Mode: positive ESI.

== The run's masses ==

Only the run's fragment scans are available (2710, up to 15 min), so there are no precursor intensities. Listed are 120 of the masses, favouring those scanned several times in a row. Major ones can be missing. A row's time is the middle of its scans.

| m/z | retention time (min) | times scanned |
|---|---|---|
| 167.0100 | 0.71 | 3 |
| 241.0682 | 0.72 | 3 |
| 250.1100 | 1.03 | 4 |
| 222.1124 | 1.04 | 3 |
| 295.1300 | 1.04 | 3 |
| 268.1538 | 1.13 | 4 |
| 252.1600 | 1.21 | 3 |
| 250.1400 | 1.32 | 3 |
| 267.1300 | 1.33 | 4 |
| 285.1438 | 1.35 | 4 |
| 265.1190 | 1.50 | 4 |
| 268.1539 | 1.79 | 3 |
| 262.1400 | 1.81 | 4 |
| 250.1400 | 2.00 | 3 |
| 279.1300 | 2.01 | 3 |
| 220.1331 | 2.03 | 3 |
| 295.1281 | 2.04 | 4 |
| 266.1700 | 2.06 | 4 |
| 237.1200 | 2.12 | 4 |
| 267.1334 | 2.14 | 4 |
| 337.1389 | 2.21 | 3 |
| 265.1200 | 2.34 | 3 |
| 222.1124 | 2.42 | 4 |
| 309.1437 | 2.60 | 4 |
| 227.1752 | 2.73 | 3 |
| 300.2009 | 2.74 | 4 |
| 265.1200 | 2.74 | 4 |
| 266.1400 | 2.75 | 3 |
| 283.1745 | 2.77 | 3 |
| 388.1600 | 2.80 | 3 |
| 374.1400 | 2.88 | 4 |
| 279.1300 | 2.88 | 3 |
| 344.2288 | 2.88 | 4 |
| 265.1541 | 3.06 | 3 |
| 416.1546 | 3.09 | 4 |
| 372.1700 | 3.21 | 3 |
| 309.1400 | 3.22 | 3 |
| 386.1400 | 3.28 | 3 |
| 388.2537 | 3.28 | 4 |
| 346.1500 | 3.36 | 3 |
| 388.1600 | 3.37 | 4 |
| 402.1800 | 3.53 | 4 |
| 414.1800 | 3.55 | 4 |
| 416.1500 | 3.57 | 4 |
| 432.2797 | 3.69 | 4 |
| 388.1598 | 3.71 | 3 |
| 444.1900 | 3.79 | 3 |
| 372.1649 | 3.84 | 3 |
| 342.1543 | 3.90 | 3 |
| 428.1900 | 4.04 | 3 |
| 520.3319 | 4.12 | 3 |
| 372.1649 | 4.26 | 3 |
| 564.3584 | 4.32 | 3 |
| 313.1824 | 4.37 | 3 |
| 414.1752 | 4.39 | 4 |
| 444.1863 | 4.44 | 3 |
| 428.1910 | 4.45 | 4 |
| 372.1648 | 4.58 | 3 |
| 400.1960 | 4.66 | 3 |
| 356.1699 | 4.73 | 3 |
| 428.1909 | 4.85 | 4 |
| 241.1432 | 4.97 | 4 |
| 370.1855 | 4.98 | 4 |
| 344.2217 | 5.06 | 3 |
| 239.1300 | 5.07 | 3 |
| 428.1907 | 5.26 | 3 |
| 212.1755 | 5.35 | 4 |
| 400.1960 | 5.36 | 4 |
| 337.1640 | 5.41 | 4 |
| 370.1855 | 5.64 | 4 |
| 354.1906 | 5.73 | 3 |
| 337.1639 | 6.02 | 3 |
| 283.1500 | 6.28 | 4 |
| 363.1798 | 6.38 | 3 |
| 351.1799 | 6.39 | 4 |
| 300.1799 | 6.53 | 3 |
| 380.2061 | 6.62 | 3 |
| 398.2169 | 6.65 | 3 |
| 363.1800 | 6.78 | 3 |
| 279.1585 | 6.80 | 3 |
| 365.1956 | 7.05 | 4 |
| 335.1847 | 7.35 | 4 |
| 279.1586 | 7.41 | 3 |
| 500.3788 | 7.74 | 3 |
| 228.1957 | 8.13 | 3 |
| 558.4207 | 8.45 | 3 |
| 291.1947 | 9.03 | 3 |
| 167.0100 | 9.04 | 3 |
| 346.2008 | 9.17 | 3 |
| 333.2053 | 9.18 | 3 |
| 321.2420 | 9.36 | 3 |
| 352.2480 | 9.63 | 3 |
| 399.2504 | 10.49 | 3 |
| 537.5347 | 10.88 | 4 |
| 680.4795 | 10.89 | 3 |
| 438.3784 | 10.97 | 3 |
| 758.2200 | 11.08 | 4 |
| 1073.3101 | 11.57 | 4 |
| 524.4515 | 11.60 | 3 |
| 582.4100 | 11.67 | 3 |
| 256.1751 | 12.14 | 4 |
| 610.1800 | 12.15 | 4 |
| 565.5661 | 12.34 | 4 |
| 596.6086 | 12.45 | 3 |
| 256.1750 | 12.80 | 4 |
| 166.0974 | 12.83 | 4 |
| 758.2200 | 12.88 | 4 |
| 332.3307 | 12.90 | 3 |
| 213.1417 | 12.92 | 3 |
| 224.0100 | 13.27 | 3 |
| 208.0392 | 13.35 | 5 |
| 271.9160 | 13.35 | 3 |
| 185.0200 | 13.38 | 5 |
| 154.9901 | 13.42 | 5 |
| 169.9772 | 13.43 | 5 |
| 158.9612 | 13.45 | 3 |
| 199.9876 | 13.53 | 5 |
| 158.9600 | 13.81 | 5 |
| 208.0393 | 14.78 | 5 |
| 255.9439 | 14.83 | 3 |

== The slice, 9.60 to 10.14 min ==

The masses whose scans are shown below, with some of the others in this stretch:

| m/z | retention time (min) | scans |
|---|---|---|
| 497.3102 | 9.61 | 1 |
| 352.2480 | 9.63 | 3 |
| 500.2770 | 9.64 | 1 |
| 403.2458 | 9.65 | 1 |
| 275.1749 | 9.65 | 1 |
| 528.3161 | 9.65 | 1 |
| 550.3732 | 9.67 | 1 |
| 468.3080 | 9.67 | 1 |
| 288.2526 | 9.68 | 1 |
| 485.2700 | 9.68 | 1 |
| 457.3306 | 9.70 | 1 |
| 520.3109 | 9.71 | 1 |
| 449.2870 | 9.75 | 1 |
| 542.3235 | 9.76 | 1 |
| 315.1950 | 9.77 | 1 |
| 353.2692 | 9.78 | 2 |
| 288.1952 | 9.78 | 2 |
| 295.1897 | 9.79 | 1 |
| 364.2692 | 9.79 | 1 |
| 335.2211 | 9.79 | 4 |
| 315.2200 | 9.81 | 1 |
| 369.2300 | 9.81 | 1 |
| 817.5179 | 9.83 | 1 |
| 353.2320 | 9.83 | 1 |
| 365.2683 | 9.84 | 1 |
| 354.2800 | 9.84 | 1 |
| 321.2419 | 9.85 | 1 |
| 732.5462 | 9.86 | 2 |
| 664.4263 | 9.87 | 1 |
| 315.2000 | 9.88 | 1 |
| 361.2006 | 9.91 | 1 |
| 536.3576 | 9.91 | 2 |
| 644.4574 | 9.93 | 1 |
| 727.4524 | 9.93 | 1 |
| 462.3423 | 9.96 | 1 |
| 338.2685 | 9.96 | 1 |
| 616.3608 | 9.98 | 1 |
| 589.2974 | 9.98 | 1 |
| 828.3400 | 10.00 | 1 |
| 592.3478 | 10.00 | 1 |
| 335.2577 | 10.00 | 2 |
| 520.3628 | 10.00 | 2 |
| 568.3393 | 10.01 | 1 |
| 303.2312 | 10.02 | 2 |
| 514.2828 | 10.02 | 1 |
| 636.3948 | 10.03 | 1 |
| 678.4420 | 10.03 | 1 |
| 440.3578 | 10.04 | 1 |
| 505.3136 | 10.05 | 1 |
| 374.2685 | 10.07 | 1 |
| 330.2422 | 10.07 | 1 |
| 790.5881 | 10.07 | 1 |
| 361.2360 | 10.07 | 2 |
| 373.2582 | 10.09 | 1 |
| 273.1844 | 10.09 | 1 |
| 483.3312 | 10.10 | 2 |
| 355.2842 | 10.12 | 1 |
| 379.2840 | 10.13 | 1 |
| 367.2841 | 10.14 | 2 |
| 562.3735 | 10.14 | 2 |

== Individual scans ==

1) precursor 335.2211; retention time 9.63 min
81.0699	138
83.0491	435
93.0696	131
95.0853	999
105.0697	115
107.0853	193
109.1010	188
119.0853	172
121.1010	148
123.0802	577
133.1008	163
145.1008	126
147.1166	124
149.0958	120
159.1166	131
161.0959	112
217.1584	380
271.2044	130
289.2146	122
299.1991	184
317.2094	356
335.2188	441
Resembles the [M+H-2H2O]+ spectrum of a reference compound (CC1CCC2(CO)C(C(=O)O)=CCCC2C1(C)CCC(CO)CCO, m/z 319.2268); the precursor differs by +O. That gives C20H31O4+. Treat the relationship as a lead only.
Peaks:
- m/z 335.2188 precursor
- m/z 299.1991 C20H27O2+
- m/z 271.2044 C19H27O+
- m/z 161.0959 C11H13O+
- m/z 149.0958 C10H13O+
- m/z 147.1166 C11H15+
- m/z 123.0802 C8H11O+
- m/z 119.0853 C9H11+
- m/z 109.1010 C8H13+
- m/z 107.0853 C8H11+
- m/z 105.0697 C8H9+
- m/z 95.0853 C7H11+
- m/z 93.0696 C7H9+
- m/z 83.0491 C5H7O+
- m/z 81.0699 C6H9+

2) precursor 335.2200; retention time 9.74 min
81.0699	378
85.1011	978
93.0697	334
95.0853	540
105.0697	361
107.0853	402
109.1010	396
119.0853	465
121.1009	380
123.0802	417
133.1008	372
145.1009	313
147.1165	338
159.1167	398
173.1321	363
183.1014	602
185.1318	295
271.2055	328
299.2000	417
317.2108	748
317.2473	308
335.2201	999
Ion formula C20H31O4+; adduct and structure open.
Peaks:
- m/z 335.2201 precursor
- m/z 317.2108 C20H29O3+
- m/z 299.2000 C20H27O2+
- m/z 271.2055 C19H27O+
- m/z 185.1318 C14H17+
- m/z 183.1014 C10H15O3+
- m/z 173.1321 C13H17+
- m/z 147.1165 C11H15+
- m/z 123.0802 C8H11O+
- m/z 119.0853 C9H11+
- m/z 109.1010 C8H13+
- m/z 107.0853 C8H11+
- m/z 105.0697 C8H9+
- m/z 95.0853 C7H11+
- m/z 93.0697 C7H9+
- m/z 85.1011 C6H13+
- m/z 81.0699 C6H9+

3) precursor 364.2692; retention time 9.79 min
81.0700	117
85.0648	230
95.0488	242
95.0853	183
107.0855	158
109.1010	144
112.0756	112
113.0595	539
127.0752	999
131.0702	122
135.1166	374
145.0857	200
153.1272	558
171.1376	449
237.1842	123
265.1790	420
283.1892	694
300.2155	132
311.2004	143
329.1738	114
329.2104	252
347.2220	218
Likely formula C18H34O6 ([M+NH4]+, ion C18H38NO6+).
Peaks:
- m/z 300.2155 C16H30NO4+
- m/z 283.1892 C16H27O4+
- m/z 265.1790 C16H25O3+
- m/z 237.1842 C15H25O2+
- m/z 171.1376 C10H19O2+
- m/z 153.1272 C10H17O+
- m/z 135.1166 C10H15+
- m/z 131.0702 C6H11O3+
- m/z 127.0752 C7H11O2+
- m/z 113.0595 C6H9O2+
- m/z 109.1010 C8H13+
- m/z 107.0855 C8H11+
- m/z 95.0853 C7H11+
- m/z 95.0488 C6H7O+
- m/z 85.0648 C5H9O+
- m/z 81.0700 C6H9+

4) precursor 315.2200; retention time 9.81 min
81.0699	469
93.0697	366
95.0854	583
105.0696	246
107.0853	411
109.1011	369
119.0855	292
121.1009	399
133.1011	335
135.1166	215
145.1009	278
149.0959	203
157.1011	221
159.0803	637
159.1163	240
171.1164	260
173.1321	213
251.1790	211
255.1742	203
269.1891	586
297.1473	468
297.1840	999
Low-mass fragments fit 135.1166 C10H15+, 109.1011 C8H13+, 107.0853 C8H11+, 105.0696 C8H9+, 95.0854 C7H11+, 93.0697 C7H9+, 81.0699 C6H9+.

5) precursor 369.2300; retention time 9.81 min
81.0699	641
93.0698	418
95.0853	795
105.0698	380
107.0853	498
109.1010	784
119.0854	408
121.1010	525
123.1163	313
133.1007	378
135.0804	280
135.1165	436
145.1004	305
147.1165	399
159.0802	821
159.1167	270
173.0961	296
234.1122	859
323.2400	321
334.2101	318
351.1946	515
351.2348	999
Low-mass fragments fit 147.1165 C11H15+, 135.1165 C10H15+, 135.0804 C9H11O+, 123.1163 C9H15+, 119.0854 C9H11+, 109.1010 C8H13+, 107.0853 C8H11+, 105.0698 C8H9+, 95.0853 C7H11+, 93.0698 C7H9+, 81.0699 C6H9+.

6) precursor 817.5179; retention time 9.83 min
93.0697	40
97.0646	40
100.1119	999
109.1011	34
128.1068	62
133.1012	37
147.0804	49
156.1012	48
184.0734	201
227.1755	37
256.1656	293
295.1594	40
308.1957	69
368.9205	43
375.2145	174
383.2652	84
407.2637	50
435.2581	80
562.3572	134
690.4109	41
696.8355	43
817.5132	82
Low-mass fragments fit 128.1068 C7H14NO+, 100.1119 C6H14N+.

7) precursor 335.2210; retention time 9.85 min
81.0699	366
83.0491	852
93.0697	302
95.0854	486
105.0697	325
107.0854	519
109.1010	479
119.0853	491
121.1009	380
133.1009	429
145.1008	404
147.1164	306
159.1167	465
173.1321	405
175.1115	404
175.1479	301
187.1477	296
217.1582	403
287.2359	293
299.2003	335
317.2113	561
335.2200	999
Ion formula C20H31O4+; adduct and structure open.
Peaks:
- m/z 335.2200 precursor
- m/z 317.2113 C20H29O3+
- m/z 299.2003 C20H27O2+
- m/z 217.1582 C15H21O+
- m/z 187.1477 C14H19+
- m/z 175.1479 C13H19+
- m/z 175.1115 C12H15O+
- m/z 173.1321 C13H17+
- m/z 147.1164 C11H15+
- m/z 119.0853 C9H11+
- m/z 109.1010 C8H13+
- m/z 107.0854 C8H11+
- m/z 105.0697 C8H9+
- m/z 95.0854 C7H11+
- m/z 93.0697 C7H9+
- m/z 83.0491 C5H7O+
- m/z 81.0699 C6H9+

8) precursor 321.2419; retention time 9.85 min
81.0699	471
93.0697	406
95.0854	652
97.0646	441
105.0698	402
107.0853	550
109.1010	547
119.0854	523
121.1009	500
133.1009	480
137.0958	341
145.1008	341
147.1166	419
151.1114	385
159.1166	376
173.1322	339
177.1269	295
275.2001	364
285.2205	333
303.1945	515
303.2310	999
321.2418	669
Ion formula C20H33O3+; adduct and structure open.
Peaks:
- m/z 321.2418 precursor
- m/z 303.2310 C20H31O2+
- m/z 285.2205 C20H29O+
- m/z 275.2001 C18H27O2+
- m/z 177.1269 C12H17O+
- m/z 173.1322 C13H17+
- m/z 151.1114 C10H15O+
- m/z 147.1166 C11H15+
- m/z 137.0958 C9H13O+
- m/z 119.0854 C9H11+
- m/z 109.1010 C8H13+
- m/z 107.0853 C8H11+
- m/z 105.0698 C8H9+
- m/z 97.0646 C6H9O+
- m/z 95.0854 C7H11+
- m/z 93.0697 C7H9+
- m/z 81.0699 C6H9+

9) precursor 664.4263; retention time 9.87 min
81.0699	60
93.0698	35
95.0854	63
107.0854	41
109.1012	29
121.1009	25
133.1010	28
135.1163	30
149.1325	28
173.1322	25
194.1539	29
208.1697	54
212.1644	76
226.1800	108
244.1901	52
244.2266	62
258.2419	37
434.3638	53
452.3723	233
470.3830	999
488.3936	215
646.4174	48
Ion formula C33H62NO12+; adduct and structure open.
Peaks:
- m/z 488.3936 C27H54NO6+
- m/z 470.3830 C27H52NO5+
- m/z 452.3723 C27H50NO4+
- m/z 244.2266 C14H30NO2+
- m/z 244.1901 C13H26NO3+
- m/z 226.1800 C13H24NO2+
- m/z 212.1644 C12H22NO2+
- m/z 208.1697 C13H22NO+
- m/z 107.0854 C8H11+
- m/z 95.0854 C7H11+
- m/z 81.0699 C6H9+

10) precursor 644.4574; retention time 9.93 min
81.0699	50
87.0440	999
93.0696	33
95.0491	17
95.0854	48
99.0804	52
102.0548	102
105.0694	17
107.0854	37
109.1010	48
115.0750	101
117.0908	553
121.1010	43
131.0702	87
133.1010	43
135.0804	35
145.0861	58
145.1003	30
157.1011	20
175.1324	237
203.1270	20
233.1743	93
Likely formula C31H62O12 ([M+NH4]+, ion C31H66NO12+).
Peaks:
- m/z 233.1743 C12H25O4+
- m/z 175.1324 C9H19O3+
- m/z 131.0702 C6H11O3+
- m/z 117.0908 C6H13O2+
- m/z 115.0750 C6H11O2+
- m/z 109.1010 C8H13+
- m/z 99.0804 C6H11O+
- m/z 95.0854 C7H11+
- m/z 87.0440 C4H7O2+
- m/z 81.0699 C6H9+

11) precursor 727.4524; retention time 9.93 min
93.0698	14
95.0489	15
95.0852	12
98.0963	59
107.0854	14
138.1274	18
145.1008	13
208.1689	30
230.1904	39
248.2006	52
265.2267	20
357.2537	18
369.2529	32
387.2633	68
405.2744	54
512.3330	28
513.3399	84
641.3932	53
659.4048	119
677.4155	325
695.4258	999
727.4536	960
Neutral losses: CH4O to 695.4258. Low-mass fragments fit 98.0963 C6H12N+. Tentative formulas, best first: C41H63N2O9+ 0.20.

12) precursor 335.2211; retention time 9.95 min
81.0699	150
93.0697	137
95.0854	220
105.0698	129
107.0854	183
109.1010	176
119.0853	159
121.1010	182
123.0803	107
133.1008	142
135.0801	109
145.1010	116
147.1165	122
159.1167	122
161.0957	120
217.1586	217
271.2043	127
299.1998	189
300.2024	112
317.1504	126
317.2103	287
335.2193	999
Ion formula C20H31O4+; adduct and structure open.
Peaks:
- m/z 335.2193 precursor
- m/z 317.2103 C20H29O3+
- m/z 299.1998 C20H27O2+
- m/z 271.2043 C19H27O+
- m/z 217.1586 C15H21O+
- m/z 161.0957 C11H13O+
- m/z 147.1165 C11H15+
- m/z 135.0801 C9H11O+
- m/z 123.0803 C8H11O+
- m/z 119.0853 C9H11+
- m/z 109.1010 C8H13+
- m/z 107.0854 C8H11+
- m/z 105.0698 C8H9+
- m/z 95.0854 C7H11+
- m/z 93.0697 C7H9+
- m/z 81.0699 C6H9+

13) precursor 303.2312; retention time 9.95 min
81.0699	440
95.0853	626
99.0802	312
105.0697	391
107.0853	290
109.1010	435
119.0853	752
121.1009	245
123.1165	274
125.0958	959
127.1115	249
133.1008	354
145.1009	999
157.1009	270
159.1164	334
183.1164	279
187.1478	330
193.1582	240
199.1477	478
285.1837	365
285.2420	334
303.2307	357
Ion formula C20H31O2+; adduct and structure open.
Peaks:
- m/z 303.2307 precursor
- m/z 199.1477 C15H19+
- m/z 193.1582 C13H21O+
- m/z 187.1478 C14H19+
- m/z 157.1009 C12H13+
- m/z 127.1115 C8H15O+
- m/z 125.0958 C8H13O+
- m/z 123.1165 C9H15+
- m/z 119.0853 C9H11+
- m/z 109.1010 C8H13+
- m/z 107.0853 C8H11+
- m/z 105.0697 C8H9+
- m/z 99.0802 C6H11O+
- m/z 95.0853 C7H11+
- m/z 81.0699 C6H9+

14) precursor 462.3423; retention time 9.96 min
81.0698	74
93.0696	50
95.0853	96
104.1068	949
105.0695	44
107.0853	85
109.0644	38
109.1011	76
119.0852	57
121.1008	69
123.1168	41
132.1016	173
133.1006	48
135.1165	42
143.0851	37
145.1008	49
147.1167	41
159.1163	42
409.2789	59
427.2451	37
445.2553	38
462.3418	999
Tentatively LDGCC 14:0, CCCCCCCCCCCCCC(=O)OCC(O)COC(OCC[N+](C)(C)C)C(=O)[O-] or a related isomer (C24H47NO7, [M+H]+).
Ranked candidates for C24H47NO7 [M+H]+:
- LDGCC 14:0, CCCCCCCCCCCCCC(=O)OCC(O)COC(OCC[N+](C)(C)C)C(=O)[O-] (0.42)
- not listed (0.58)
Peaks:
- m/z 462.3418 precursor
- m/z 147.1167 C11H15+
- m/z 135.1165 C10H15+
- m/z 132.1016 C6H14NO2+
- m/z 123.1168 C9H15+
- m/z 119.0852 C9H11+
- m/z 109.1011 C8H13+
- m/z 109.0644 C7H9O+
- m/z 107.0853 C8H11+
- m/z 105.0695 C8H9+
- m/z 104.1068 C5H14NO+
- m/z 95.0853 C7H11+
- m/z 93.0696 C7H9+
- m/z 81.0698 C6H9+

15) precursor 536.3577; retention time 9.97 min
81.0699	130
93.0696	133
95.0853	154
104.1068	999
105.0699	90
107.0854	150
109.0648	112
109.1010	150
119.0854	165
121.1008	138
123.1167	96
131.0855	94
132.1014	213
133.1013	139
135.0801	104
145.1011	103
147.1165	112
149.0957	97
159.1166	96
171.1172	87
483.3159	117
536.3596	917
Ion formula C30H50NO7+; adduct and structure open.
Peaks:
- m/z 536.3596 precursor
- m/z 171.1172 C13H15+
- m/z 149.0957 C10H13O+
- m/z 147.1165 C11H15+
- m/z 135.0801 C9H11O+
- m/z 132.1014 C6H14NO2+
- m/z 131.0855 C10H11+
- m/z 123.1167 C9H15+
- m/z 119.0854 C9H11+
- m/z 109.1010 C8H13+
- m/z 109.0648 C7H9O+
- m/z 107.0854 C8H11+
- m/z 105.0699 C8H9+
- m/z 104.1068 C5H14NO+
- m/z 95.0853 C7H11+
- m/z 93.0696 C7H9+
- m/z 81.0699 C6H9+

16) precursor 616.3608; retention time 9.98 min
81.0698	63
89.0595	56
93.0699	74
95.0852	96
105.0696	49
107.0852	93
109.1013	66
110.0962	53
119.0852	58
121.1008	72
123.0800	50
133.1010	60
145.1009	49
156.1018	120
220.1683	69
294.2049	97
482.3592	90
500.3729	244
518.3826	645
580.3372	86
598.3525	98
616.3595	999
Neutral losses: H3PO4 to 518.3826. Low-mass fragments fit 156.1018 C8H14NO2+, 123.0800 C8H11O+, 119.0852 C9H11+, 110.0962 C7H12N+, 109.1013 C8H13+, 107.0852 C8H11+, 105.0696 C8H9+, 95.0852 C7H11+, 93.0699 C7H9+, 89.0595 C4H9O2+, 81.0698 C6H9+.

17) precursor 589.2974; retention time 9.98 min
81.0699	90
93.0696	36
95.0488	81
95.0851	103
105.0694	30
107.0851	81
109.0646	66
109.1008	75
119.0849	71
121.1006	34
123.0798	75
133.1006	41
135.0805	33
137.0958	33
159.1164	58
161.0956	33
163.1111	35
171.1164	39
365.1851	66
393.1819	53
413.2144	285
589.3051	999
Low-mass fragments fit 171.1164 C13H15+, 163.1111 C11H15O+, 137.0958 C9H13O+, 135.0805 C9H11O+, 123.0798 C8H11O+, 119.0849 C9H11+, 109.1008 C8H13+, 109.0646 C7H9O+, 107.0851 C8H11+, 105.0694 C8H9+, 95.0851 C7H11+, 95.0488 C6H7O+, 93.0696 C7H9+, 81.0699 C6H9+.

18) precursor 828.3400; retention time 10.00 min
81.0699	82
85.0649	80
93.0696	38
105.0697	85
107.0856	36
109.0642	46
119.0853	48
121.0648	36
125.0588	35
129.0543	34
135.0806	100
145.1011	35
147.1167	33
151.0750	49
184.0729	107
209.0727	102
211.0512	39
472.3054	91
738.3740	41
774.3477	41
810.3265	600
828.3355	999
Low-mass fragments fit 147.1167 C11H15+, 135.0806 C9H11O+, 129.0543 C6H9O3+, 121.0648 C8H9O+, 119.0853 C9H11+, 109.0642 C7H9O+, 107.0856 C8H11+, 105.0697 C8H9+, 93.0696 C7H9+, 85.0649 C5H9O+, 81.0699 C6H9+.

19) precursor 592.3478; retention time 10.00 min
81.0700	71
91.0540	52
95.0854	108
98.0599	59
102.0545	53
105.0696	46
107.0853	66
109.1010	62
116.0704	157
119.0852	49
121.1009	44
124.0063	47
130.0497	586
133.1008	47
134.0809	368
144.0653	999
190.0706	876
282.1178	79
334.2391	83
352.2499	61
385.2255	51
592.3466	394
Best ion formula, uncertain: C32H50NO9+. This scan alone may not settle the call.
Peaks:
- m/z 592.3466 precursor
- m/z 282.1178 C10H20NO8+
- m/z 190.0706 C7H12NO5+
- m/z 144.0653 C6H10NO3+
- m/z 134.0809 C5H12NO3+
- m/z 130.0497 C5H8NO3+
- m/z 119.0852 C9H11+
- m/z 116.0704 C5H10NO2+
- m/z 109.1010 C8H13+
- m/z 107.0853 C8H11+
- m/z 105.0696 C8H9+
- m/z 102.0545 C4H8NO2+
- m/z 98.0599 C5H8NO+
- m/z 95.0854 C7H11+
- m/z 91.0540 C7H7+
- m/z 81.0700 C6H9+

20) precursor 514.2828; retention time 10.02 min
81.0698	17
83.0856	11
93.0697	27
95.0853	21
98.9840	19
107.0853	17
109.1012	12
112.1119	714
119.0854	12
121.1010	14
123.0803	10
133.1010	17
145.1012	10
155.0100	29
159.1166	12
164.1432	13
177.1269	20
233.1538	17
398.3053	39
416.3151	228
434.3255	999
Neutral losses: SO3 to 434.3255. Tentative formulas, best first: C26H44NO7S+ 0.77. If C26H44NO7S+: peaks explained: 434.3255 C26H44NO4+, 416.3151 C26H42NO3+, 112.1119 C7H14N+.

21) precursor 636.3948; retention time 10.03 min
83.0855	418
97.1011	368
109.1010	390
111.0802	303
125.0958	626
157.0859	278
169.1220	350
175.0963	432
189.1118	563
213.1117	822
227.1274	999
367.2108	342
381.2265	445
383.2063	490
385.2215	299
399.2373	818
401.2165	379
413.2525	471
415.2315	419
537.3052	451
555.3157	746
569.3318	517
Low-mass fragments fit 169.1220 C10H17O2+, 157.0859 C8H13O3+, 125.0958 C8H13O+, 111.0802 C7H11O+, 109.1010 C8H13+, 97.1011 C7H13+, 83.0855 C6H11+.

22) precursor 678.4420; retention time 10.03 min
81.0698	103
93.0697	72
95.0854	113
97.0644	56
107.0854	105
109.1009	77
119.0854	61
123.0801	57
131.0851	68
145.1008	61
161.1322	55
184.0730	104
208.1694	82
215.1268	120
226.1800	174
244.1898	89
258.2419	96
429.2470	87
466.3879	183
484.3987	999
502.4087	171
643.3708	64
Best ion formula, uncertain: C34H64NO12+.
Peaks:
- m/z 502.4087 C28H56NO6+
- m/z 484.3987 C28H54NO5+
- m/z 466.3879 C28H52NO4+
- m/z 429.2470 C22H37O8+
- m/z 258.2419 C15H32NO2+
- m/z 244.1898 C13H26NO3+
- m/z 226.1800 C13H24NO2+
- m/z 215.1268 C11H19O4+
- m/z 208.1694 C13H22NO+
- m/z 161.1322 C12H17+
- m/z 131.0851 C10H11+
- m/z 123.0801 C8H11O+
- m/z 119.0854 C9H11+
- m/z 109.1009 C8H13+
- m/z 107.0854 C8H11+
- m/z 97.0644 C6H9O+
- m/z 95.0854 C7H11+
- m/z 93.0697 C7H9+
- m/z 81.0698 C6H9+

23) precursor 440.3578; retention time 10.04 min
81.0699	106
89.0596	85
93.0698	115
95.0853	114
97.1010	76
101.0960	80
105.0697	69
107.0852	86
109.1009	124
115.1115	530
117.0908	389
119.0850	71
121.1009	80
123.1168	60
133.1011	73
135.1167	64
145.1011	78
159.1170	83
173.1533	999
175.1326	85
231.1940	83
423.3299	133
Likely formula C22H46O7 ([M+NH4]+, ion C22H50NO7+). Class: Organooxygen compounds.
Ranked candidates for C22H46O7 [M+NH4]+:
- CCCCOCC(C)OCC(C)OCC(C)OCC(C)OCC(C)OCC(C)O (0.24)
- CCCCOC(C)COC(C)COC(C)COC(C)COC(C)COC(C)CO (0.07)
- not listed (0.69)
Peaks:
- m/z 423.3299 C22H47O7+
- m/z 231.1940 C13H27O3+
- m/z 175.1326 C9H19O3+
- m/z 173.1533 C10H21O2+
- m/z 135.1167 C10H15+
- m/z 123.1168 C9H15+
- m/z 119.0850 C9H11+
- m/z 117.0908 C6H13O2+
- m/z 115.1115 C7H15O+
- m/z 109.1009 C8H13+
- m/z 107.0852 C8H11+
- m/z 105.0697 C8H9+
- m/z 101.0960 C6H13O+
- m/z 97.1010 C7H13+
- m/z 95.0853 C7H11+
- m/z 93.0698 C7H9+
- m/z 89.0596 C4H9O2+
- m/z 81.0699 C6H9+

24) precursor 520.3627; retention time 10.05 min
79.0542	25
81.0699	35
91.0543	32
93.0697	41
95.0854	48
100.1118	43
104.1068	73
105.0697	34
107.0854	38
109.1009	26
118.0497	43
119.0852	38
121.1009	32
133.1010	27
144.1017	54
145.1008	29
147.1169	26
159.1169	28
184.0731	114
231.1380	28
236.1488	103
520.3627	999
Lipid: LDGTS 20:5 (C30H49NO6, [M+H]+).
Peaks:
- m/z 520.3627 precursor
- m/z 236.1488 C10H22NO5+
- m/z 231.1380 C15H19O2+
- m/z 147.1169 C11H15+
- m/z 144.1017 C7H14NO2+
- m/z 119.0852 C9H11+
- m/z 118.0497 C4H8NO3+
- m/z 109.1009 C8H13+
- m/z 107.0854 C8H11+
- m/z 105.0697 C8H9+
- m/z 100.1118 C6H14N+
- m/z 95.0854 C7H11+
- m/z 93.0697 C7H9+
- m/z 91.0543 C7H7+
- m/z 81.0699 C6H9+
- m/z 79.0542 C6H7+

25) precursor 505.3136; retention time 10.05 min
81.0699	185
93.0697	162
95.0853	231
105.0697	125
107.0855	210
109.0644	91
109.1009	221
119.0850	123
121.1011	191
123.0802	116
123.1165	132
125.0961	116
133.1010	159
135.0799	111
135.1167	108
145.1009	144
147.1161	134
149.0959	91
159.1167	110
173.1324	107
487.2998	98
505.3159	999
Tentative formulas, best first: C29H45O7+ 0.69; C27H46NaO7+ 0.10. Top candidate: [M+H]+ of C29H44O7. If C29H45O7+: assigned product ions: 173.1324 C13H17+, 149.0959 C10H13O+, 147.1161 C11H15+, 135.1167 C10H15+, 135.0799 C9H11O+, 125.0961 C8H13O+, 123.1165 C9H15+, 123.0802 C8H11O+, 119.0850 C9H11+, 109.1009 C8H13+, 109.0644 C7H9O+, 107.0855 C8H11+, 105.0697 C8H9+, 95.0853 C7H11+, 93.0697 C7H9+, 81.0699 C6H9+.

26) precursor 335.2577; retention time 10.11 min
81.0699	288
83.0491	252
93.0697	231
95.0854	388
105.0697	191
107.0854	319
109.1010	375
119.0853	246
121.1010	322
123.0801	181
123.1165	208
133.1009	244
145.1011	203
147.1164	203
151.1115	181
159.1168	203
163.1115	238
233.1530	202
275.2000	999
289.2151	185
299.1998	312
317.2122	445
Ion formula C21H35O3+; adduct and structure open. Possibly formed in the source.
Peaks:
- m/z 289.2151 C19H29O2+
- m/z 275.2000 C18H27O2+
- m/z 233.1530 C15H21O2+
- m/z 163.1115 C11H15O+
- m/z 151.1115 C10H15O+
- m/z 147.1164 C11H15+
- m/z 123.1165 C9H15+
- m/z 123.0801 C8H11O+
- m/z 119.0853 C9H11+
- m/z 109.1010 C8H13+
- m/z 107.0854 C8H11+
- m/z 105.0697 C8H9+
- m/z 95.0854 C7H11+
- m/z 93.0697 C7H9+
- m/z 83.0491 C5H7O+
- m/z 81.0699 C6H9+

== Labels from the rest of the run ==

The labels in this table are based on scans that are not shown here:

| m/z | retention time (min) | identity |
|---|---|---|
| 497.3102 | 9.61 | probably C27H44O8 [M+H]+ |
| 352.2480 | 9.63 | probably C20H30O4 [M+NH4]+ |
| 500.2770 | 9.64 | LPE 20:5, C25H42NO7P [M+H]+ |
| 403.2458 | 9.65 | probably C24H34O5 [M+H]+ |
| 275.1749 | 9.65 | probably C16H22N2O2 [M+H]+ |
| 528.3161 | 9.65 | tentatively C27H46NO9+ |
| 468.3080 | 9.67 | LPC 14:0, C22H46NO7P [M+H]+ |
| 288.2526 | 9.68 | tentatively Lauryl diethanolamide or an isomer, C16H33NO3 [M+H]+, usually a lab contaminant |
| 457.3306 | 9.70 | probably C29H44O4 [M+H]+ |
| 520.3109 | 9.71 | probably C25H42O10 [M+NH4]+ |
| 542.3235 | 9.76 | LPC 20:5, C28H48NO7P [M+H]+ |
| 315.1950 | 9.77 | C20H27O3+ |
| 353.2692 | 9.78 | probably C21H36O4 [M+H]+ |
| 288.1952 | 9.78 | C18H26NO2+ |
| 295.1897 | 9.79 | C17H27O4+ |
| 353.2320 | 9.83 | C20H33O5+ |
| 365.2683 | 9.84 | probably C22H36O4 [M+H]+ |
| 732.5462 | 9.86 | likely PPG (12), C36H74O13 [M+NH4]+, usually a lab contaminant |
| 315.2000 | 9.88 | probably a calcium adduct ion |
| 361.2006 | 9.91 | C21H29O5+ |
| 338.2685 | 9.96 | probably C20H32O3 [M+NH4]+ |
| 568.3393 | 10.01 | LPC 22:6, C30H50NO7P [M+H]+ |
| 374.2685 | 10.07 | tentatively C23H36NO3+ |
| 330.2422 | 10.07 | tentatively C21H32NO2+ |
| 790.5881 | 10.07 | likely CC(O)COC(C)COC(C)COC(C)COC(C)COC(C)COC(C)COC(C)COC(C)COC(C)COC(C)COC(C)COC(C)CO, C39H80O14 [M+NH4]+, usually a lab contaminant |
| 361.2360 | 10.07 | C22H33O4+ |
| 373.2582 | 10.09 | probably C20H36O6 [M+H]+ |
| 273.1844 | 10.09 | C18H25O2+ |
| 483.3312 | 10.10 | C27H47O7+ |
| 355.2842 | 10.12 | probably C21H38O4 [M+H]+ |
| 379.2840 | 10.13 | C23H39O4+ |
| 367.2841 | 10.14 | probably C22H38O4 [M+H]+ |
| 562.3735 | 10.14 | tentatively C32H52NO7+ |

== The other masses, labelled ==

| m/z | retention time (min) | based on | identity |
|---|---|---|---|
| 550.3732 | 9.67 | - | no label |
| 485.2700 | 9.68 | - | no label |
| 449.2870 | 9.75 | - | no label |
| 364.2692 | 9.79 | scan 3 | probably C18H34O6 [M+NH4]+ |
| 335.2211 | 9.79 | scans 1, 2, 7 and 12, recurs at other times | C20H31O4+ (perhaps background, or a peak's tail) |
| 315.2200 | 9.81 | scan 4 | no label |
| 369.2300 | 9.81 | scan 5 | no label |
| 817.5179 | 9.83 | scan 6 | no label |
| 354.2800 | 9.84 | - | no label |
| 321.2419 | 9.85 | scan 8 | C20H33O3+ |
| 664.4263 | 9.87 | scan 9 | C33H62NO12+ |
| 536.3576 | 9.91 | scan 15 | C30H50NO7+ |
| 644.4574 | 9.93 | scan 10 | probably C31H62O12 [M+NH4]+ |
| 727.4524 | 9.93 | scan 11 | no label |
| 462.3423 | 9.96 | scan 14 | tentatively LDGCC 14:0 or an isomer, C24H47NO7 [M+H]+ |
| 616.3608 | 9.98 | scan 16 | no label |
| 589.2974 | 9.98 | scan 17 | no label |
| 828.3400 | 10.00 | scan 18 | no label |
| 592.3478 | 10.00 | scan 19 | tentatively C32H50NO9+ |
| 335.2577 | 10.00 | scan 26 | C21H35O3+ |
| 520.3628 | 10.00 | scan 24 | LDGTS 20:5, C30H49NO6 [M+H]+ |
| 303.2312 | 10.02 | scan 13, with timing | probably [M+H-H2O]+ of the molecule that gives 338.2685 (C20H32O3) |
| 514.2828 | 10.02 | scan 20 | no label |
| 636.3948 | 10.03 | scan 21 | no label |
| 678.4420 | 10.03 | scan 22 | tentatively C34H64NO12+ |
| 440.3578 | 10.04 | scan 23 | probably C22H46O7 [M+NH4]+ |
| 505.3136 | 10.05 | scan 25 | no label |

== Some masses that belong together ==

- At 9.96 min, 2 masses probably come from one molecule, C20H32O3: 338.2685 [M+NH4]+ and 303.2312 [M+H-H2O]+.